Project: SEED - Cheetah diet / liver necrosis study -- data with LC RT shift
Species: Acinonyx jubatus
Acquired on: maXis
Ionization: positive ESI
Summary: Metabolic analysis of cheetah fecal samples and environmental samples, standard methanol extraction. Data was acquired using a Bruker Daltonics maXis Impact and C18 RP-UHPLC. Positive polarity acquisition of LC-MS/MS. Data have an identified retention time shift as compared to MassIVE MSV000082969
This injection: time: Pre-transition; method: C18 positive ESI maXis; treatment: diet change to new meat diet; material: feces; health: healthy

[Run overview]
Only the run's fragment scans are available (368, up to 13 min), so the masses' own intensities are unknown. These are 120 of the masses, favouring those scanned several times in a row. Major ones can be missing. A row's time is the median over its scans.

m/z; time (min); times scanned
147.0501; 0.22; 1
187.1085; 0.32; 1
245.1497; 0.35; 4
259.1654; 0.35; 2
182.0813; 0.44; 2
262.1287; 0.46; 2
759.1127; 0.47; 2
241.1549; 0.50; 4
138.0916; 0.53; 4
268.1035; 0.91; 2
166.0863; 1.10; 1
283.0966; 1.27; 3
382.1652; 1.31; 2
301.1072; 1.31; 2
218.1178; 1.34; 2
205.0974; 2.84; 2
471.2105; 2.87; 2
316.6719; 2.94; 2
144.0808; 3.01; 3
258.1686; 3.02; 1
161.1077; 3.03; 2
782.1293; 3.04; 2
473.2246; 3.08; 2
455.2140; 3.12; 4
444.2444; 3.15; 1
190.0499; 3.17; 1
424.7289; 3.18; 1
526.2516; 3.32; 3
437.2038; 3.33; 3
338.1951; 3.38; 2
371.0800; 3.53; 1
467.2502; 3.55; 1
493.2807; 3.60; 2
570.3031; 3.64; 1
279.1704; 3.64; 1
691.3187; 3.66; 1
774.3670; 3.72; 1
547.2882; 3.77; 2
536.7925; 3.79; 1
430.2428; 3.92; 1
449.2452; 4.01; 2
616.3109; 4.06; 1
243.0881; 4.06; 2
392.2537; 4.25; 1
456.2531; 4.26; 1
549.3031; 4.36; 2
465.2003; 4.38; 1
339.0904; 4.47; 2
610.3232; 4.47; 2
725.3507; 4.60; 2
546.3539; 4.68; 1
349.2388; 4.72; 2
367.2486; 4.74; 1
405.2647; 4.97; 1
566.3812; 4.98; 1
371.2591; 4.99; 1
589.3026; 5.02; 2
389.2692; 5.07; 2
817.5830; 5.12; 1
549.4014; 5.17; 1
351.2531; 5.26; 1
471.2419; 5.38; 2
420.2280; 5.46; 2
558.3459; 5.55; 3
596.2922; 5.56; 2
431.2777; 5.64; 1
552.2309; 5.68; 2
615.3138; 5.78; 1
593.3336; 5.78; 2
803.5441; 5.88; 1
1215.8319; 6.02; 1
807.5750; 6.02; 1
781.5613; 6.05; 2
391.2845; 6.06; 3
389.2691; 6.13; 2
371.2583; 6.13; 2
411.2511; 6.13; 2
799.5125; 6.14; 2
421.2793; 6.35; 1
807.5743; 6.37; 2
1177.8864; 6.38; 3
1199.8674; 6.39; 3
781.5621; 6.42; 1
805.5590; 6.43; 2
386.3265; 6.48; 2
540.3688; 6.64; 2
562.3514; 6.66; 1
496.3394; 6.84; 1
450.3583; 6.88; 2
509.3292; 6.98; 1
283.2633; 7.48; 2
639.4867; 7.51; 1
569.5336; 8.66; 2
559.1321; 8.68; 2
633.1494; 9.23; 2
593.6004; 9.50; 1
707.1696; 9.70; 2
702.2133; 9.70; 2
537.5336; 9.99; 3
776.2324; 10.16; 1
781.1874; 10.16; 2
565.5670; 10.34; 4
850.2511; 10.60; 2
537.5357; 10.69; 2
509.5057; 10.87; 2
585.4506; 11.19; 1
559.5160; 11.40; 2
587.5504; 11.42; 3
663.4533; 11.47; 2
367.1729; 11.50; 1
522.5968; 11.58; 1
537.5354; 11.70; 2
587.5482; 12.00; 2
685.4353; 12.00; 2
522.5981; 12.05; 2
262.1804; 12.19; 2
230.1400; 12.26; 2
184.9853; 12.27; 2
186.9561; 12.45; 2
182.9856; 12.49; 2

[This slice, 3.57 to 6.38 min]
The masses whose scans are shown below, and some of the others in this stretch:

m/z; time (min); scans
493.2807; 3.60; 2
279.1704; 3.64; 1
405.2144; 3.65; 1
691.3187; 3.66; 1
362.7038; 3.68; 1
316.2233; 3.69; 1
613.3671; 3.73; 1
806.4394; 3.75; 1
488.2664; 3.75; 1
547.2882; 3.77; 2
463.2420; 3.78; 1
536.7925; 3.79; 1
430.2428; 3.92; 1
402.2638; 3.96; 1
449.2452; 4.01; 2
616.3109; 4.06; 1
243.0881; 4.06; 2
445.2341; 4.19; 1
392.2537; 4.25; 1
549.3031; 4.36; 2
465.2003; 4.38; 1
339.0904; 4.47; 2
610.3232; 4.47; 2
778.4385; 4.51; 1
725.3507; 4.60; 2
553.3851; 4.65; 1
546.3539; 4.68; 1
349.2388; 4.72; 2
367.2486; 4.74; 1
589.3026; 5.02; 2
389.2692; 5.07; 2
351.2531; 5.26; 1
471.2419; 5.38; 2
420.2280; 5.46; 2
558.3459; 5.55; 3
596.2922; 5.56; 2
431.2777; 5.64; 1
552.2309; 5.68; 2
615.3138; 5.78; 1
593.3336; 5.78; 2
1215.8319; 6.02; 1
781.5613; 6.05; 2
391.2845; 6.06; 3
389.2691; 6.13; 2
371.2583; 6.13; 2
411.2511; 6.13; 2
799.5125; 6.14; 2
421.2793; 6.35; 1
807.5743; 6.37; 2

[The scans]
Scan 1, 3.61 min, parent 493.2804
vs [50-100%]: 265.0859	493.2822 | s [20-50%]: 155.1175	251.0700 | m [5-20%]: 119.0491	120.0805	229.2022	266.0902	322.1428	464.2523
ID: Ion C28H37N4O4+, likely [M+H]+ of C28H36N4O4; structure open. (p = 0.91).
Structure candidates for C28H36N4O4 [M+H]+, most likely first: 27% O=C1C2c3cc(ccc3OC2c2ccc(O)cc2)C2CC(O)=NCCCN1CCCCNCCCN2; 15% O=C1CC2NCCCNCCCCN(CCCN1)C(=O)C=Cc1ccc(O)c(c1)Oc1ccc2cc1; 14% O=C1CC2NCCCNCCCCN(CCCN1)C(=O)C1c3c(cccc32)OC1c1ccc(O)cc1; 44% none of these
Annotated peaks: 119.0491 C8H7O+; 120.0805 C8H10N+; 155.1175 C8H15N2O+; 229.2022 C11H25N4O+; 251.0700 C16H11O3+; 265.0859 C17H13O3+; 322.1428 C18H18N4O2+•; 493.2822 C28H37N4O4+ (precursor)

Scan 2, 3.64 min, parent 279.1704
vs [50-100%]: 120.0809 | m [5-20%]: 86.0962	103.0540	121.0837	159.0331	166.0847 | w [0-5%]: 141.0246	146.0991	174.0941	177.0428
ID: [M+H]+ of C15H22N2O3; a weak lead is H-Phe-Leu-OH, CC(C)CC(NC(=O)C(N)Cc1ccccc1)C(=O)O or something close to it. (p = 0.54). Likely class: Carboxylic acids and derivatives.
Annotated peaks: 86.0962 C5H12N+; 103.0540 C8H7+; 120.0809 C8H10N+

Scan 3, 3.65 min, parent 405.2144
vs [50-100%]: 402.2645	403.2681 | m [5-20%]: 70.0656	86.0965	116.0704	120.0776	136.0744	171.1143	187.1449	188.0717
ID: Composition C20H29N4O5+; not identified further. A better scan would help confirm this. Some main peaks are unassigned, so the spectrum may be mixed.

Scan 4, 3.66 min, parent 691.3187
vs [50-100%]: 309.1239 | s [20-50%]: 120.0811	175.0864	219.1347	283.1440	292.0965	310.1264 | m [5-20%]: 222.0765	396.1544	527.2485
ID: Best ion formula, uncertain: C33H47N4O12+. (p = 0.71).
Annotated peaks: 120.0811 C8H10N+; 175.0864 C10H11N2O+; 219.1347 C9H19N2O4+; 222.0765 C11H12NO4+; 283.1440 C17H19N2O2+; 292.0965 C18H14NO3+; 309.1239 C18H17N2O3+; 396.1544 C21H22N3O5+; 527.2485 C26H39O11+

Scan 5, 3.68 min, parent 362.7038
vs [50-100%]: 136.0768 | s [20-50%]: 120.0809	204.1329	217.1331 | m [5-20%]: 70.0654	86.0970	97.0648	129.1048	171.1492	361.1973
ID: Fragments with one fitting formula: 120.0809 C8H10N+, 97.0648 C6H9O+, 86.0970 C5H12N+, 70.0654 C4H8N+.

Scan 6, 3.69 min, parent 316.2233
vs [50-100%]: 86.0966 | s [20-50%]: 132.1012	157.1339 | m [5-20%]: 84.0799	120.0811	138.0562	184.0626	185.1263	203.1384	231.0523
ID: Best ion formula, uncertain: C15H30N3O4+. A better scan would help confirm this. (p = 0.69).
Annotated peaks: 84.0799 C5H10N+; 86.0966 C5H12N+; 120.0811 C8H10N+; 132.1012 C6H14NO2+; 157.1339 C8H17N2O+; 203.1384 C9H19N2O3+

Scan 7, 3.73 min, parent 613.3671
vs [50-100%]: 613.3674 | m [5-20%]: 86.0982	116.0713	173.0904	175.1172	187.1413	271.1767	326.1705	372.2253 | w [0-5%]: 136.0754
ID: Ion C27H49N8O8+, likely [M+H]+ of C27H48N8O8; structure open. (p = 0.89). Likely class: Polypeptides.
Annotated peaks: 116.0713 C5H10NO2+; 136.0754 C8H10NO+; 271.1767 C12H23N4O3+; 326.1705 C15H24N3O5+; 372.2253 C16H30N5O5+; 613.3674 C27H49N8O8+ (precursor)

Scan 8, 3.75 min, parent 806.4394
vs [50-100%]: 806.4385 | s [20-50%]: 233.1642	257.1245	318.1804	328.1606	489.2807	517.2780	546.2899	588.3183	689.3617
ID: Ion C37H60N9O11+, likely [M+H]+ of C37H59N9O11; structure open. (p = 0.71).
Annotated peaks: 233.1642 C14H21N2O+; 257.1245 C10H17N4O4+; 318.1804 C15H22N6O2+•; 328.1606 C12H26NO9+; 517.2780 C25H37N6O6+; 689.3617 C32H49N8O9+; 806.4385 C37H60N9O11+ (precursor)

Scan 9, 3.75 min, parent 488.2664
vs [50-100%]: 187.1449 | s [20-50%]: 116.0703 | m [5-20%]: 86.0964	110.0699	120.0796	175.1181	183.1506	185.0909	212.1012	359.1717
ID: Fragments with one fitting formula: 116.0703 C5H10NO2+, 86.0964 C5H12N+.

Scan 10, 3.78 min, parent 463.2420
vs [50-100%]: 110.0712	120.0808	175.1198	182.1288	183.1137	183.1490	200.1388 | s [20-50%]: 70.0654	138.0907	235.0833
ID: Fragments with one fitting formula: 120.0808 C8H10N+, 110.0712 C5H8N3+, 70.0654 C4H8N+.

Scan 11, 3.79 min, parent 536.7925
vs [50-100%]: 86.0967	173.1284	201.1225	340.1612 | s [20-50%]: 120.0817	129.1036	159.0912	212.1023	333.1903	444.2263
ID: Fragments with one fitting formula: 173.1284 C8H17N2O2+, 86.0967 C5H12N+.

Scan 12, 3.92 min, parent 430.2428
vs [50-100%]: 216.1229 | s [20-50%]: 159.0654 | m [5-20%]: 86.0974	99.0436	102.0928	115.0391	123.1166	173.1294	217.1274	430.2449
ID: Likely COC(=O)CCC(=O)OCCN1C(C)(C)CC(OC(=O)CCC(=O)OC)CC1(C)C (C21H35NO8, [M+H]+). (p = 0.76). Likely class: Carboxylic acids and derivatives.
Structure candidates for C21H35NO8 [M+H]+, most likely first: 76% COC(=O)CCC(=O)OCCN1C(C)(C)CC(OC(=O)CCC(=O)OC)CC1(C)C; 24% none of these
Annotated peaks: 86.0974 C5H12N+; 99.0436 C5H7O2+; 115.0391 C5H7O3+ (piece *C(=O)CCC(=O)OC); 123.1166 C9H15+; 159.0654 C7H11O4+ (piece *CCOC(=O)CCC(=O)OC); 216.1229 C10H18NO4+; 430.2449 C21H36NO8+ (precursor)

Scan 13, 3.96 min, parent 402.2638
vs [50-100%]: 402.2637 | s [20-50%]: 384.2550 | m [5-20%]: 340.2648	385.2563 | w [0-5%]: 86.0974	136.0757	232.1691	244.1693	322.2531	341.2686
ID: Ion C24H36NO4+, likely [M+H]+ of C24H35NO4; structure open.

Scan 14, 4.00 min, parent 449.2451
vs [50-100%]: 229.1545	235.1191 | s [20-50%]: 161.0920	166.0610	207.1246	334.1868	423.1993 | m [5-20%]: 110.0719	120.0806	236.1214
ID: Reads as magnesium adduct ion (MgC17H37N4O8+). (p = 0.81)

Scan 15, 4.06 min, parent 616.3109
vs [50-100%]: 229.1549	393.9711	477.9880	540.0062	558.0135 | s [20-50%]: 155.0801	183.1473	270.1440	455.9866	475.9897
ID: Not annotated.

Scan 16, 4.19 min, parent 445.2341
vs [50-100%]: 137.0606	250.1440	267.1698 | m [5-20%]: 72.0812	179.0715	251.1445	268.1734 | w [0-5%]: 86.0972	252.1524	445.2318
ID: Tentatively JBIR-94, COc1cc(CCC(=O)NCCCCNC(=O)CCc2ccc(O)c(OC)c2)ccc1O (C24H32N2O6, [M+H]+). (p = 0.69). Likely class: Phenols.
Structure candidates for C24H32N2O6 [M+H]+, most likely first: 69% JBIR-94, COc1cc(CCC(=O)NCCCCNC(=O)CCc2ccc(O)c(OC)c2)ccc1O; 31% none of these
Annotated peaks: 72.0812 C4H10N+; 137.0606 C8H9O2+; 250.1440 C14H20NO3+; 267.1698 C14H23N2O3+; 445.2318 C24H33N2O6+ (precursor)

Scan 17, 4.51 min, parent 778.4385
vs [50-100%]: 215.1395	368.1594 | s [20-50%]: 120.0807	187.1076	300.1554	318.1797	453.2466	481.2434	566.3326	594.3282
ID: Fragments with one fitting formula: 120.0807 C8H10N+.

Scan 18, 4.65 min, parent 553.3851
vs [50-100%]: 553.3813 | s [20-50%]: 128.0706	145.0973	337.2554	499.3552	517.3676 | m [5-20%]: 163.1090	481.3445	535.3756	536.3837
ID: Precursor loses H2O to 535.3756. Fragments with one fitting formula: 145.0973 C6H13N2O2+, 128.0706 C6H10NO2+.

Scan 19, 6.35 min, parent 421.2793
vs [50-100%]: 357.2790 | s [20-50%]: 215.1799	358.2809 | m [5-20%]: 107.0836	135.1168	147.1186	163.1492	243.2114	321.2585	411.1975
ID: Fragments with one fitting formula: 135.1168 C10H15+.

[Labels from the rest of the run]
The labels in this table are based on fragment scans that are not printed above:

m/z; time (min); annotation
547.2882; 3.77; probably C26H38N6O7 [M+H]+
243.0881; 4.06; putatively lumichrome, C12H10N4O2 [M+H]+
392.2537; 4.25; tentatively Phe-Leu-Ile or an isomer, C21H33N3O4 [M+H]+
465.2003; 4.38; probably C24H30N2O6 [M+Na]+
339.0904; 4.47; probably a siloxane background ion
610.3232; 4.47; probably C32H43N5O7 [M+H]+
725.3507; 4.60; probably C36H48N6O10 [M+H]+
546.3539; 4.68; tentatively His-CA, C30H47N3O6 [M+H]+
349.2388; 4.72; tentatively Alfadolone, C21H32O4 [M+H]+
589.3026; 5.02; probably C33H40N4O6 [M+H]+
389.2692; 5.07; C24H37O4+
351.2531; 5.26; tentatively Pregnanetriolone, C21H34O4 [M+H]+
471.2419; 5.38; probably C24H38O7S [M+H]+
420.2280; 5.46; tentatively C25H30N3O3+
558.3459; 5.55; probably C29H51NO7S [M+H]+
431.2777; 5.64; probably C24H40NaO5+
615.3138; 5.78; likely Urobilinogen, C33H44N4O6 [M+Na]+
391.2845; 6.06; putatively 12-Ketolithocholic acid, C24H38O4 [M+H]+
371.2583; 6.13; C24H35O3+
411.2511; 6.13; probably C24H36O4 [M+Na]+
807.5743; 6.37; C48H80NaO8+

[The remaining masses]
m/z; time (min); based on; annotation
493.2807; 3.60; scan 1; probably C28H36N4O4 [M+H]+
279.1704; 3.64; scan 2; tentatively H-Phe-Leu-OH or an isomer, C15H22N2O3 [M+H]+
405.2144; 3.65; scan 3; probably C20H29N4O5+ (the spectrum may be mixed)
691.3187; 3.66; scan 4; tentatively C33H47N4O12+
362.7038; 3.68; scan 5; unassigned
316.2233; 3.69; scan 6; tentatively C15H30N3O4+
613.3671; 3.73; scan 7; probably C27H48N8O8 [M+H]+
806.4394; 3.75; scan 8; probably C37H59N9O11 [M+H]+
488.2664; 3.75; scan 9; unassigned
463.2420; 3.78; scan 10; unassigned
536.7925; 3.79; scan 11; unassigned
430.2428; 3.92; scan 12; likely COC(=O)CCC(=O)OCCN1C(C)(C)CC(OC(=O)CCC(=O)OC)CC1(C)C, C21H35NO8 [M+H]+, usually a lab contaminant
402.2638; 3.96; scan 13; probably C24H35NO4 [M+H]+
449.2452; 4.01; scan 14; probably a magnesium adduct ion
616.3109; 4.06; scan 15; unassigned
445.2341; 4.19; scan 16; tentatively JBIR-94, C24H32N2O6 [M+H]+
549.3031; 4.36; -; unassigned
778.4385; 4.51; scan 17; unassigned
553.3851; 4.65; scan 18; unassigned
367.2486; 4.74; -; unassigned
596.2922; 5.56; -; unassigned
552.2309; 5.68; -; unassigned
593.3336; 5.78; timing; probably [M+H]+ of the molecule that gives 615.3138 (likely Urobilinogen)
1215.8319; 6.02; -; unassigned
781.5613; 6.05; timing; probably [2M+H]+ of the molecule that gives 391.2845 (putatively 12-Ketolithocholic acid)
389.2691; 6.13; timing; probably [M+H]+ of the molecule that gives 411.2511 (C24H36O4)
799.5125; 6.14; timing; probably [2M+Na]+ of the molecule that gives 411.2511 (C24H36O4)
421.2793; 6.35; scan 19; unassigned

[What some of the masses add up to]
- At 5.78 min, 2 masses probably come from one molecule, likely Urobilinogen (C33H44N4O6): 615.3138 [M+Na]+ and 593.3336 [M+H]+.
- At 6.06 min, 2 masses probably come from one molecule, putatively 12-Ketolithocholic acid (C24H38O4): 391.2845 [M+H]+ and 781.5613 [2M+H]+.
- At 6.13 min, 3 masses probably come from one molecule, C24H36O4: 411.2511 [M+Na]+, 389.2691 [M+H]+ and 799.5125 [2M+Na]+.